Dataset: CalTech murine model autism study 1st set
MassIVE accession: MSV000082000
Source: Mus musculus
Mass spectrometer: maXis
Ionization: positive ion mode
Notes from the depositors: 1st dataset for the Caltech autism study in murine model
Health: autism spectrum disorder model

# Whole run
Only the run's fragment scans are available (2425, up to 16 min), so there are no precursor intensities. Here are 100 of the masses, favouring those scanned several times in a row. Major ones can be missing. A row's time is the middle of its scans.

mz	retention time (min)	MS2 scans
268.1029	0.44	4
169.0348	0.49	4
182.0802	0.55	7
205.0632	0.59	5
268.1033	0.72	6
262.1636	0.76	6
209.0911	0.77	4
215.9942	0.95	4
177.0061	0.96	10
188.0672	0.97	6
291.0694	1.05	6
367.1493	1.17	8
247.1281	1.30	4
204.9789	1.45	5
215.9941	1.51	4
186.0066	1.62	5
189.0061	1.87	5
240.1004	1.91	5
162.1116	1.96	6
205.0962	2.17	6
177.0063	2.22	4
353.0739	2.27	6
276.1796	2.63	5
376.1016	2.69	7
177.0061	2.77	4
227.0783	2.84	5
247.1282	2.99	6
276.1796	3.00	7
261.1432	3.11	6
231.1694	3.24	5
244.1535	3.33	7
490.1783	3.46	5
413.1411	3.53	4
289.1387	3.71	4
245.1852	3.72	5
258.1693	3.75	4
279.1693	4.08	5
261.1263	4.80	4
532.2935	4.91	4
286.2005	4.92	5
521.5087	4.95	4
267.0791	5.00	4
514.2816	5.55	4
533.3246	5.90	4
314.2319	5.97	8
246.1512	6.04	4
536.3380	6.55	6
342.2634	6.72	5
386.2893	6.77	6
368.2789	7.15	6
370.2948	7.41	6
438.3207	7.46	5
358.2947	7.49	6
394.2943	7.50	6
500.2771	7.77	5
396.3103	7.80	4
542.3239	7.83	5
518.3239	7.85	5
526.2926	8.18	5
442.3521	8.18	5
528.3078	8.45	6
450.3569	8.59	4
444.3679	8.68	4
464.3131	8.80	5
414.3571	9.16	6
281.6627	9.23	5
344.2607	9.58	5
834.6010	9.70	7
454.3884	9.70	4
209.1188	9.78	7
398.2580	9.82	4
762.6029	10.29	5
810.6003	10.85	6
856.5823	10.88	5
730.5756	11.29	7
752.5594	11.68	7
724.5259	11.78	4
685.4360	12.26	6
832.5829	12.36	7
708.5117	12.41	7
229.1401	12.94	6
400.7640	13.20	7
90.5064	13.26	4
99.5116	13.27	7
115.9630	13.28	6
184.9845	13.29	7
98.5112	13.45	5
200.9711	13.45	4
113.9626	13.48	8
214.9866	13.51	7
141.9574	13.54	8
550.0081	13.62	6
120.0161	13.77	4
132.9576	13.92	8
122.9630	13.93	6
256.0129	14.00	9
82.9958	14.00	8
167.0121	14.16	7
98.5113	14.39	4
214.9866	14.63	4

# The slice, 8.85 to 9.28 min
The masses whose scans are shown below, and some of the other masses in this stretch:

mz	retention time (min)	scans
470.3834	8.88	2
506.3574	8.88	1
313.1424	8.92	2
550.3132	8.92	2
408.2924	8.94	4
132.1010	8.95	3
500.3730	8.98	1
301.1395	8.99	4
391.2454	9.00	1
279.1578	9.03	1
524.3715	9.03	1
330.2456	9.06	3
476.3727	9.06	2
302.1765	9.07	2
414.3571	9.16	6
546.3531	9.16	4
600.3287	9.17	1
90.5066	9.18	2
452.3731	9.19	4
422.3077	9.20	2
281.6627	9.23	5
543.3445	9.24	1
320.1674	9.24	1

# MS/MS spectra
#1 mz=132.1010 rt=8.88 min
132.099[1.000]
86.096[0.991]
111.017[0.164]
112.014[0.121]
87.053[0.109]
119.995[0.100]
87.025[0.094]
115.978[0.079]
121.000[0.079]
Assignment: Mass differences fit CH2O2 to 86.096. Fragments with one fitting formula: 86.096 C5H12N+. Possible markers: 86.096 (leucine or isoleucine immonium). Formula candidates: C6H14NO2+ 0.14. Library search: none.

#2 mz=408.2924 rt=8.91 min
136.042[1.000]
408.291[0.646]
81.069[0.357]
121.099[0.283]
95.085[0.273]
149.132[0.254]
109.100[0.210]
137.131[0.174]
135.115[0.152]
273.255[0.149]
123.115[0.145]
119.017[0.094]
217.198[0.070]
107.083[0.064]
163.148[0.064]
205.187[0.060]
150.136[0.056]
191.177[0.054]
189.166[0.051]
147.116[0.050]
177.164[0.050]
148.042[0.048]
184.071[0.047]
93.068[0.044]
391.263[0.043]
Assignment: Ion C24H42NO2S+, likely [M+H]+ of C24H41NO2S; structure open. Likely class: Prenol lipids.
Chance of each structure for C24H41NO2S [M+H]+:
33% COC(=O)C(N)CSCC=C(C)CCC=C(C)CCC=C(C)CCC=C(C)C
5% COC(=O)C(CS)NCC=C(C)CCC=C(C)CCC=C(C)CCC=C(C)C
3% COC(=O)C(N)CSC(C=C(C)CCC=C(C)C)CC=C(C)CCC=C(C)C
59% other
Annotated peaks:
m/z 81.069 C6H9+
m/z 93.068 C7H9+
m/z 95.085 C7H11+
m/z 109.100 C8H13+
m/z 119.017 C4H7O2S+
m/z 123.115 C9H15+
m/z 135.115 C10H15+
m/z 136.042 C4H10NO2S+
m/z 137.131 C10H17+
m/z 147.116 C11H15+
m/z 148.042 C5H10NO2S+
m/z 149.132 C11H17+
m/z 163.148 C12H19+
m/z 177.164 C13H21+
m/z 189.166 C11H25S+
m/z 191.177 C14H23+
m/z 217.198 C13H29S+ loss of C11H13NO2
m/z 273.255 C20H33+ loss of C4H9NO2S
m/z 391.263 C24H39O2S+ loss of NH3
m/z 408.291 C24H42NO2S+ (precursor)

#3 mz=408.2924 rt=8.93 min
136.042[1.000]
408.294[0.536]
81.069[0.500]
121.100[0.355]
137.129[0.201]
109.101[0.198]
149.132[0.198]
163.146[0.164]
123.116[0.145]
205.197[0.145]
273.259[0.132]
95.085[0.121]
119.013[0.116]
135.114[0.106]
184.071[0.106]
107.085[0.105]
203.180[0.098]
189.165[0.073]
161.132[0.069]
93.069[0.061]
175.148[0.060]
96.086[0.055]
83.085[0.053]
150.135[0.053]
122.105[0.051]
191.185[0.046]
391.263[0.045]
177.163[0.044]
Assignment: Ion C24H42NO2S+, likely [M+H]+ of C24H41NO2S; structure open. Likely class: Prenol lipids.
Chance of each structure for C24H41NO2S [M+H]+:
33% COC(=O)C(N)CSCC=C(C)CCC=C(C)CCC=C(C)CCC=C(C)C
5% COC(=O)C(CS)NCC=C(C)CCC=C(C)CCC=C(C)CCC=C(C)C
3% COC(=O)C(N)CSC(C=C(C)CCC=C(C)C)CC=C(C)CCC=C(C)C
59% other
Annotated peaks:
m/z 81.069 C6H9+
m/z 83.085 C6H11+
m/z 93.069 C7H9+
m/z 95.085 C7H11+
m/z 107.085 C8H11+
m/z 109.101 C8H13+
m/z 121.100 C9H13+
m/z 123.116 C9H15+
m/z 136.042 C4H10NO2S+
m/z 149.132 C11H17+
m/z 161.132 C12H17+
m/z 163.146 C12H19+
m/z 175.148 C13H19+
m/z 177.163 C13H21+
m/z 203.180 C15H23+
m/z 273.259 C17H37S+ loss of C7H5NO2
m/z 391.263 C24H39O2S+ loss of NH3
m/z 408.294 C24H42NO2S+ (precursor)

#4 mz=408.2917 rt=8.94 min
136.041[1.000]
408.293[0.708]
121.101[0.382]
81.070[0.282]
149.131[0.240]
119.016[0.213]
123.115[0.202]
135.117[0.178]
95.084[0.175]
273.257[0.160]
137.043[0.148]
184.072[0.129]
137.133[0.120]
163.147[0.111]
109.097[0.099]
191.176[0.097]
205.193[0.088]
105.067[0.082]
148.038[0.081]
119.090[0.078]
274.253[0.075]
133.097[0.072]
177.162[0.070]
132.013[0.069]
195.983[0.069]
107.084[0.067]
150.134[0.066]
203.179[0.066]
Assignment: Ion C24H42NO2S+, likely [M+H]+ of C24H41NO2S; structure open. Likely class: Prenol lipids.
Chance of each structure for C24H41NO2S [M+H]+:
33% COC(=O)C(N)CSCC=C(C)CCC=C(C)CCC=C(C)CCC=C(C)C
5% COC(=O)C(CS)NCC=C(C)CCC=C(C)CCC=C(C)CCC=C(C)C
3% COC(=O)C(N)CSC(C=C(C)CCC=C(C)C)CC=C(C)CCC=C(C)C
59% other
Annotated peaks:
m/z 81.070 C6H9+
m/z 95.084 C7H11+
m/z 107.084 C8H11+
m/z 119.016 C4H7O2S+
m/z 119.090 C6H15S+
m/z 121.101 C9H13+
m/z 123.115 C9H15+
m/z 135.117 C10H15+
m/z 136.041 C4H10NO2S+
m/z 148.038 C8H6NO2+
m/z 149.131 C11H17+
m/z 163.147 C12H19+
m/z 177.162 C13H21+
m/z 203.179 C15H23+
m/z 205.193 C15H25+
m/z 273.257 C20H33+ loss of C4H9NO2S
m/z 408.293 C24H42NO2S+ (precursor)

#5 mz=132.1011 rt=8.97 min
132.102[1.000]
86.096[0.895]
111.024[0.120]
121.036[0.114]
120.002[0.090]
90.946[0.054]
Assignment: Ion C6H14NO2+, likely [M+H]+ of C6H13NO2; structure open. Likely class: Carboxylic acids and derivatives.
Annotated peaks:
m/z 86.096 C5H12N+ loss of CH2O2
m/z 132.102 C6H14NO2+ (precursor)

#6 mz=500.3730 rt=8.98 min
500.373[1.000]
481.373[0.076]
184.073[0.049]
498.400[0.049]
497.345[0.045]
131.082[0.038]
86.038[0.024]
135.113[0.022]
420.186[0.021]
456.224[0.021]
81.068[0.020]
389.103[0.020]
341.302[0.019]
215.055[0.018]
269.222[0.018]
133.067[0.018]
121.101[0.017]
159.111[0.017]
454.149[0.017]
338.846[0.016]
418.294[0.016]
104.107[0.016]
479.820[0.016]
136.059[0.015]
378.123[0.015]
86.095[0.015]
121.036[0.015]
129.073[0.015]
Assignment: Fragments with one fitting formula: 121.101 C9H13+, 104.107 C5H14NO+, 86.095 C5H12N+. Possible markers: 104.107 (choline). No confident formula. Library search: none.

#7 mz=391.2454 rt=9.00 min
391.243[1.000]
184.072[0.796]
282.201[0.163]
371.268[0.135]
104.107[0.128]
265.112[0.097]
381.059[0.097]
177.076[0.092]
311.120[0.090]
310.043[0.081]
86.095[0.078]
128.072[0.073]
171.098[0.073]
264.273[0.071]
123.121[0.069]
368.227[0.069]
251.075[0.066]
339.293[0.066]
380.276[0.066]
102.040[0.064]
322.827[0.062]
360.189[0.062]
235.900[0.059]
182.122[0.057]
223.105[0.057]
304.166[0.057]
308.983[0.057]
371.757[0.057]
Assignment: Fragments with one fitting formula: 104.107 C5H14NO+, 86.095 C5H12N+. Possible markers: 104.107 (choline). No confident formula. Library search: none.

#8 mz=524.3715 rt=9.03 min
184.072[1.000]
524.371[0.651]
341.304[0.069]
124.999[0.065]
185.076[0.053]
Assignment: Composition C26H55NO7P+; not identified further. Likely class: Glycerophospholipids.
Annotated peaks:
m/z 124.999 C2H6O4P+
m/z 184.072 C5H15NO4P+
m/z 341.304 C21H41O3+ loss of C5H14NO4P
m/z 524.371 C26H55NO7P+ (precursor)

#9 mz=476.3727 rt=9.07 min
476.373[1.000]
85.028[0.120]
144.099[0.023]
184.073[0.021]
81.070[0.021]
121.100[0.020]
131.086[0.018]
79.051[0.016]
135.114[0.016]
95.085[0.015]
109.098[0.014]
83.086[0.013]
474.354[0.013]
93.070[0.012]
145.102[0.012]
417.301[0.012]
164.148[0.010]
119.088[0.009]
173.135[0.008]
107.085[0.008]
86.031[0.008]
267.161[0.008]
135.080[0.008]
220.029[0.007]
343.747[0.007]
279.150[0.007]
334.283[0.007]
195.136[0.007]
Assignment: Lipid: CAR 22:4 (C29H49NO4, [M+H]+).
Annotated peaks:
m/z 81.070 C6H9+
m/z 83.086 C6H11+
m/z 85.028 C4H5O2+
m/z 93.070 C7H9+
m/z 95.085 C7H11+
m/z 107.085 C8H11+
m/z 121.100 C9H13+
m/z 131.086 C10H11+
m/z 135.080 C9H11O+
m/z 145.102 C11H13+
m/z 195.136 C12H19O2+
m/z 417.301 C26H41O4+ loss of C3H9N
m/z 476.373 C29H50NO4+ (precursor)

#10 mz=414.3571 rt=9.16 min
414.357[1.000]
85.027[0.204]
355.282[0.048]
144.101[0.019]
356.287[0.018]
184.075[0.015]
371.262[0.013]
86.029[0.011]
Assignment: Level 3: CAR 17:0 | C24H47NO4 | [M+H]+.
Annotated peaks:
m/z 85.027 C4H5O2+
m/z 144.101 C7H14NO2+
m/z 355.282 C21H39O4+ loss of C3H9N
m/z 414.357 C24H48NO4+ (precursor)

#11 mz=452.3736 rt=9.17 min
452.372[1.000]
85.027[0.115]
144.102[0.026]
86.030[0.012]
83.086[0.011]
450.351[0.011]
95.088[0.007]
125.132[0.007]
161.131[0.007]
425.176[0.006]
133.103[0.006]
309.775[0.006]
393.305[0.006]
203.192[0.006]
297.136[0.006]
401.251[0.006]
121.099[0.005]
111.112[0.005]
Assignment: Composition C27H50NO4+; not identified further. Likely class: Fatty Acyls.
Annotated peaks:
m/z 83.086 C6H11+
m/z 85.027 C4H5O2+
m/z 125.132 C9H17+
m/z 144.102 C7H14NO2+
m/z 161.131 C12H17+
m/z 452.372 C27H50NO4+ (precursor)

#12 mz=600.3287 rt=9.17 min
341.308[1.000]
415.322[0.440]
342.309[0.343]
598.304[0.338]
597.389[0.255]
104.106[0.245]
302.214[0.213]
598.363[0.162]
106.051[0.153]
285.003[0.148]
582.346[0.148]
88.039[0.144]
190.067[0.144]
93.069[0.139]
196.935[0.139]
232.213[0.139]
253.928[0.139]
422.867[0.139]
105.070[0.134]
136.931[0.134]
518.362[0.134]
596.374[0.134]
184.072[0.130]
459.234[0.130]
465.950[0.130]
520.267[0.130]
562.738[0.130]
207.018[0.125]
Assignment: Fragments with one fitting formula: 105.070 C8H9+, 104.106 C5H14NO+, 93.069 C7H9+, 88.039 C3H6NO2+. Possible markers: 104.106 (choline). No confident formula. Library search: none.

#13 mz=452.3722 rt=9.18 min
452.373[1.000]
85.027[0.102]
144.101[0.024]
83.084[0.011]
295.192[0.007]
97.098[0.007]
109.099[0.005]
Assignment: Composition C27H50NO4+; not identified further. Likely class: Fatty Acyls.
Annotated peaks:
m/z 83.084 C6H11+
m/z 85.027 C4H5O2+
m/z 109.099 C8H13+
m/z 144.101 C7H14NO2+
m/z 452.373 C27H50NO4+ (precursor)

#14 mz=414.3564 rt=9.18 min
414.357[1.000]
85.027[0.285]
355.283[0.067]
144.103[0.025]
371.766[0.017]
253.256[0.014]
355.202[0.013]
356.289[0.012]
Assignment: [M+H]+ of CAR 17:0, C24H47NO4 (rule-based lipid annotation). Branching and the place of the chain on the backbone are not determined.
Annotated peaks:
m/z 85.027 C4H5O2+
m/z 355.283 C21H39O4+ loss of C3H9N
m/z 414.357 C24H48NO4+ (precursor)

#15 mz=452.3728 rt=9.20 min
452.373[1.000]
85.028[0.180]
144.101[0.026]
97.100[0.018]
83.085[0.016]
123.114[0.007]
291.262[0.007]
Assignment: [M+H]+ of CAR 20:2, C27H49NO4 (rule-based lipid annotation).
Annotated peaks:
m/z 83.085 C6H11+
m/z 85.028 C4H5O2+
m/z 97.100 C7H13+
m/z 144.101 C7H14NO2+
m/z 452.373 C27H50NO4+ (precursor)

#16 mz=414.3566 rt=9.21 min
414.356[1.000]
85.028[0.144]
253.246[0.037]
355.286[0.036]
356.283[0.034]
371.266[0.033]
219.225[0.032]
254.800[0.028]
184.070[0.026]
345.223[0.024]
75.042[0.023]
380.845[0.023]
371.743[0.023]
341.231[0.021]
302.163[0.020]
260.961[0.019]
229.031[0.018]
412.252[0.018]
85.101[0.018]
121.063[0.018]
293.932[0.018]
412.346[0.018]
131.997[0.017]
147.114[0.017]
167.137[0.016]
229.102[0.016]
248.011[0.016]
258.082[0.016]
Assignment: Lipid: CAR 17:0 (C24H47NO4, [M+H]+). Branching and the place of the chain on the backbone are not determined.
Annotated peaks:
m/z 85.028 C4H5O2+
m/z 85.101 C6H13+
m/z 121.063 C8H9O+
m/z 414.356 C24H48NO4+ (precursor)

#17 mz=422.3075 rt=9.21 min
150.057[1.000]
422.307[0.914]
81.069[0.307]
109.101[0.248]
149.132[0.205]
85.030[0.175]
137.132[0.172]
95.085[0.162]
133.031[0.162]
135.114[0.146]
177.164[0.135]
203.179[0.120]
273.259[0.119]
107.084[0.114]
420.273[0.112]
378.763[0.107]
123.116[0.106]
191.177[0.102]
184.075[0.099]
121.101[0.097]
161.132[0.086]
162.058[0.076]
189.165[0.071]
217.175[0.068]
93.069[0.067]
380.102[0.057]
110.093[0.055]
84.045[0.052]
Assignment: Tentative composition C25H44NO2S+.
Chance of each structure for C25H43NO2S [M+H]+:
12% CSCCC(NCC=C(C)CCC=C(C)CCC=C(C)CCC=C(C)C)C(=O)O (in silico)
88% other
Annotated peaks:
m/z 81.069 C6H9+
m/z 84.045 C4H6NO+
m/z 93.069 C7H9+
m/z 95.085 C7H11+
m/z 107.084 C8H11+
m/z 109.101 C8H13+
m/z 121.101 C9H13+
m/z 123.116 C9H15+
m/z 133.031 C5H9O2S+
m/z 137.132 C10H17+
m/z 149.132 C11H17+
m/z 150.057 C5H12NO2S+
m/z 161.132 C12H17+
m/z 162.058 C6H12NO2S+
m/z 177.164 C13H21+
m/z 189.165 C11H25S+
m/z 191.177 C14H23+
m/z 203.179 C15H23+
m/z 273.259 C17H37S+ loss of C8H7NO2
m/z 422.307 C25H44NO2S+ (precursor)

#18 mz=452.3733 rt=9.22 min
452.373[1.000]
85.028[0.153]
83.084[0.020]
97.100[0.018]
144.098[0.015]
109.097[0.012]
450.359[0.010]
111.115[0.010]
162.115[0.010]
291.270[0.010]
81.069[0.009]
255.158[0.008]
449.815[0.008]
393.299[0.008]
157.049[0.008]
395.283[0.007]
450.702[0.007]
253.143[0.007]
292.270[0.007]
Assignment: Composition C27H50NO4+; not identified further. Likely class: Fatty Acyls.
Annotated peaks:
m/z 81.069 C6H9+
m/z 83.084 C6H11+
m/z 85.028 C4H5O2+
m/z 97.100 C7H13+
m/z 111.115 C8H15+
m/z 157.049 C7H9O4+
m/z 253.143 C14H21O4+ loss of C13H29N
m/z 255.158 C14H23O4+ loss of C13H27N
m/z 393.299 C24H41O4+ loss of C3H9N
m/z 452.373 C27H50NO4+ (precursor)

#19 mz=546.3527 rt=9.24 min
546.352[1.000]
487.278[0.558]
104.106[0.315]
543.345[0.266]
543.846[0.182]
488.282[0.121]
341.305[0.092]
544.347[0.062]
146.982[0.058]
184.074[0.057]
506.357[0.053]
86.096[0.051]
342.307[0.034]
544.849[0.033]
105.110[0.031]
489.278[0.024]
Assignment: Probably LPC 18:0, C26H54NO7P, as [M+Na]+.
Annotated peaks:
m/z 86.096 C5H12N+
m/z 104.106 C5H14NO+
m/z 146.982 C2H5NaO4P+
m/z 341.305 C21H41O3+
m/z 487.278 C23H45NaO7P+ loss of C3H9N
m/z 546.352 C26H54NNaO7P+ (precursor)

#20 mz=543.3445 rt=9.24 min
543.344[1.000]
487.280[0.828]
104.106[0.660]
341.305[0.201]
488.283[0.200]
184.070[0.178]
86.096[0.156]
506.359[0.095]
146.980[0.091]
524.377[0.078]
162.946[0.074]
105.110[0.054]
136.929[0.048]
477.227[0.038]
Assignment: Mass differences fit C4H8 to 487.280. Fragments with one fitting formula: 104.106 C5H14NO+, 86.096 C5H12N+. Possible markers: 104.106 (choline), 86.096 (leucine or isoleucine immonium). No confident formula. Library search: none.

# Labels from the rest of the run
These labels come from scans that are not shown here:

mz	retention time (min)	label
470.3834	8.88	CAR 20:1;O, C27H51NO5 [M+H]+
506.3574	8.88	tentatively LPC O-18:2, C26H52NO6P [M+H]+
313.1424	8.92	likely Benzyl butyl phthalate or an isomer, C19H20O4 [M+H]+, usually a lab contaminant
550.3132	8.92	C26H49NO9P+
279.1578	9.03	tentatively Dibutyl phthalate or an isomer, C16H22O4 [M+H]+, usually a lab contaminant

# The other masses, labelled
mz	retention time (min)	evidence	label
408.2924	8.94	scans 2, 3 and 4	probably C24H41NO2S [M+H]+
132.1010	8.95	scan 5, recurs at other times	probably C6H13NO2 [M+H]+ (perhaps background, or a peak's tail)
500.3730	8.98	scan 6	unknown
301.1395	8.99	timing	probably [M+Na]+ of the molecule that gives 279.1578 (tentatively Dibutyl phthalate or an isomer), usually a lab contaminant
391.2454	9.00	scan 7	unknown
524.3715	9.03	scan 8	C26H55NO7P+
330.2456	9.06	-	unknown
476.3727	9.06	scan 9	CAR 22:4, C29H49NO4 [M+H]+
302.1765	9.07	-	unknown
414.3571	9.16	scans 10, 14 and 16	CAR 17:0, C24H47NO4 [M+H]+
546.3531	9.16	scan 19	likely LPC 18:0, C26H54NO7P [M+Na]+
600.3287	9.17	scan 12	unknown
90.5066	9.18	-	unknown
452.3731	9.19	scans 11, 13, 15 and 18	CAR 20:2, C27H49NO4 [M+H]+
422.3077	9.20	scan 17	tentatively C25H44NO2S+
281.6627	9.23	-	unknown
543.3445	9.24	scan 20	unknown
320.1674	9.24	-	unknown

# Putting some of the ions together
- At 9.03 min, 2 masses probably come from one molecule, tentatively Dibutyl phthalate or an isomer (C16H22O4), usually a lab contaminant: 279.1578 [M+H]+ and 301.1395 [M+Na]+.